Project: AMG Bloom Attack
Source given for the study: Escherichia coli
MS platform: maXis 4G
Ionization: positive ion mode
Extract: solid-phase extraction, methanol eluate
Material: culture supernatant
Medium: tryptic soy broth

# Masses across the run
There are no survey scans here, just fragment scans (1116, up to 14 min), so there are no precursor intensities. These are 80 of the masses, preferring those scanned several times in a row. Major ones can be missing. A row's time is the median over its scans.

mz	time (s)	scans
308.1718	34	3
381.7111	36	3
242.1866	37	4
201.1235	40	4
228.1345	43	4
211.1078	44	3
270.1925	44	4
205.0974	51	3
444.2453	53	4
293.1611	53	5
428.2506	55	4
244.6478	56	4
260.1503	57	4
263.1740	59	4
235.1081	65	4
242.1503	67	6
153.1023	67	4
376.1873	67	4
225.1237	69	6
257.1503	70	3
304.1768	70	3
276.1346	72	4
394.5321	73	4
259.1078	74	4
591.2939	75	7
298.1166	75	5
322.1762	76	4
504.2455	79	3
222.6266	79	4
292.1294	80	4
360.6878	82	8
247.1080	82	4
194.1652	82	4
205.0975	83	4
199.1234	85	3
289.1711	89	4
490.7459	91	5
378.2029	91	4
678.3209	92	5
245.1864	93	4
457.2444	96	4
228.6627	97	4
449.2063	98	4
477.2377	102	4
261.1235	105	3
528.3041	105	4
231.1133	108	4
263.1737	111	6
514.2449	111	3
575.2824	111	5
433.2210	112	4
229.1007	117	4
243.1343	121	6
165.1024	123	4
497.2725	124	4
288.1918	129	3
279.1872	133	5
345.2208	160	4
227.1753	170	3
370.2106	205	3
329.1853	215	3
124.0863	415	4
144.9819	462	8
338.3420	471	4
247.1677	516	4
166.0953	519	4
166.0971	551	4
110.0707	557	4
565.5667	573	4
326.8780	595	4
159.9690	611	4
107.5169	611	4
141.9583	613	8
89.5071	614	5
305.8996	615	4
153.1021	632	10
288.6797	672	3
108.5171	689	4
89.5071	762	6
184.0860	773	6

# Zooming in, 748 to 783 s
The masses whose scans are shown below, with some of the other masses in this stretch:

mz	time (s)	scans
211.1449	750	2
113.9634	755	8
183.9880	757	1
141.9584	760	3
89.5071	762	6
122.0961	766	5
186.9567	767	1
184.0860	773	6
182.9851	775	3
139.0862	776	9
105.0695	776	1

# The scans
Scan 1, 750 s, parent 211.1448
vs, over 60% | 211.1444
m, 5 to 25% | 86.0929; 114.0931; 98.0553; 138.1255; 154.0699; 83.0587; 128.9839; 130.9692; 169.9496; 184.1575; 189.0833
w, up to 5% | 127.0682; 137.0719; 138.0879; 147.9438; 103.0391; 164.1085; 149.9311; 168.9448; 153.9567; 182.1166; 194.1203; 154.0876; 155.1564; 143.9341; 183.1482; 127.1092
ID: Best ion formula, uncertain: C11H19N2O2+.

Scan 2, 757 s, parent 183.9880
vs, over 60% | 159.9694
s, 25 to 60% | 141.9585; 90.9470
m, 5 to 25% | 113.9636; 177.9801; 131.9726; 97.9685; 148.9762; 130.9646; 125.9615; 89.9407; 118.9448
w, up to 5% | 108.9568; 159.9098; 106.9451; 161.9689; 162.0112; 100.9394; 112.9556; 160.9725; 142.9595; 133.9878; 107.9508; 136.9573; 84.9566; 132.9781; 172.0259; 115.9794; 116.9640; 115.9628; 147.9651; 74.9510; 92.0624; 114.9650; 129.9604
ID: Reads as inorganic or metal-containing ion. Confidence 0.80.

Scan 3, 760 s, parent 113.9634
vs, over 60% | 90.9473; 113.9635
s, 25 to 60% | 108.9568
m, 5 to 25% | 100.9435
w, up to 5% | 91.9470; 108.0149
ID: Reads as inorganic or metal-containing ion. Confidence 0.80.

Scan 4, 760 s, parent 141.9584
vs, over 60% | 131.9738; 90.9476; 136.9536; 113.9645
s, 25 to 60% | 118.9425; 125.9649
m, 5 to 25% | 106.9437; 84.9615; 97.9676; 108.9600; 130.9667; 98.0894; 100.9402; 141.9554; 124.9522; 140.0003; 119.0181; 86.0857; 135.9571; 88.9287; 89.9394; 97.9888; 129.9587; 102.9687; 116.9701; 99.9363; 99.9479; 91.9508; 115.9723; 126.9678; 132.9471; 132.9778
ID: Reads as inorganic or metal-containing ion. A better scan would help confirm this. Confidence 0.78.

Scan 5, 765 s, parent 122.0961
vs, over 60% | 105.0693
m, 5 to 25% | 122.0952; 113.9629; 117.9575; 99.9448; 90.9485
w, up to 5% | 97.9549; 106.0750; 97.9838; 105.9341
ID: Ion formula C8H12N+; adduct and structure open. A better scan would help confirm this. Confidence 0.98.
Peaks: 105.0693 C8H9+ loss of NH3 | 122.0952 C8H12N+ precursor

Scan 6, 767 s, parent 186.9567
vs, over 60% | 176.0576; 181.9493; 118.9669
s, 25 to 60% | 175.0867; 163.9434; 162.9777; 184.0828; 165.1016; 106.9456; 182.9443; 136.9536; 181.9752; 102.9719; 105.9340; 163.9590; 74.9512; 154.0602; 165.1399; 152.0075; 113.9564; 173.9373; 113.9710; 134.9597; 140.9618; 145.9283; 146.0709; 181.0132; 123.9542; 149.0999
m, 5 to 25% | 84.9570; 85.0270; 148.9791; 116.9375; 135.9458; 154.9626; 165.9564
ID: Reads as inorganic or metal-containing ion. A better scan would help confirm this. Confidence 0.77.

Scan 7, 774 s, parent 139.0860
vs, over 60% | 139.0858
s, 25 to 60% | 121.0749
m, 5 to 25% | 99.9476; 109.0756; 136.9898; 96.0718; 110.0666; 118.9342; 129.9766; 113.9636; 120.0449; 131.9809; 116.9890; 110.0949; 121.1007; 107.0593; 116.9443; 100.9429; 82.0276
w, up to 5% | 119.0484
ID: Best ion formula, uncertain: C7H11N2O+. A better scan would help confirm this.

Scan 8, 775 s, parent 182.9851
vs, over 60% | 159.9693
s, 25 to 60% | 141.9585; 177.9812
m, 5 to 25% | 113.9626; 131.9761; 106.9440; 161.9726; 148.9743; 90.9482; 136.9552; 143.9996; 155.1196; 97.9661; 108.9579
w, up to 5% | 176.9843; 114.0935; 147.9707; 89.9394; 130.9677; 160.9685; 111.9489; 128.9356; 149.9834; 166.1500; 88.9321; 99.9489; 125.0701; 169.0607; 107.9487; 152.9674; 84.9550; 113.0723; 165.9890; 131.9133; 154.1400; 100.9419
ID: Reads as inorganic or metal-containing ion. Confidence 0.80.

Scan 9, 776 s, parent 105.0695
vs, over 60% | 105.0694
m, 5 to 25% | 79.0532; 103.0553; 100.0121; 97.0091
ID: Ion formula C8H9+; adduct and structure open.

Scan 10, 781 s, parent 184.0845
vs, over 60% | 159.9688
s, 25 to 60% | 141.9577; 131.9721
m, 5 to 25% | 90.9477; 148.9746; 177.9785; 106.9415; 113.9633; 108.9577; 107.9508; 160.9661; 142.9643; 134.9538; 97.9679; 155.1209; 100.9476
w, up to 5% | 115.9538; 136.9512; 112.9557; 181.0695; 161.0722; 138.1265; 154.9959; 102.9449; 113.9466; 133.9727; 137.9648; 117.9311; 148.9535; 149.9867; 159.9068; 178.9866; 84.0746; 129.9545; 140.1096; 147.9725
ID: Reads as inorganic or metal-containing ion. Confidence 0.80.

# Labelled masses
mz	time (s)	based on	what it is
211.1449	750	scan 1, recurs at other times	tentatively C11H19N2O2+ (perhaps background, or a peak's tail)
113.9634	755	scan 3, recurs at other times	probably an inorganic or metal-containing ion (perhaps background, or a peak's tail)
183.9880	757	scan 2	probably an inorganic or metal-containing ion
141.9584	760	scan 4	probably an inorganic or metal-containing ion
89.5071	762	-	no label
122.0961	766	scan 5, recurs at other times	probably C8H12N+ (perhaps background, or a peak's tail)
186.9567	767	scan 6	probably an inorganic or metal-containing ion
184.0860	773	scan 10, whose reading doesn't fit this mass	no label
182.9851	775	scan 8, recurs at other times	probably an inorganic or metal-containing ion (perhaps background, or a peak's tail)
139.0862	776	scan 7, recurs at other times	tentatively C7H11N2O+ (perhaps background, or a peak's tail)
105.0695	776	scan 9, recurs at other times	probably C8H9+ (perhaps background, or a peak's tail)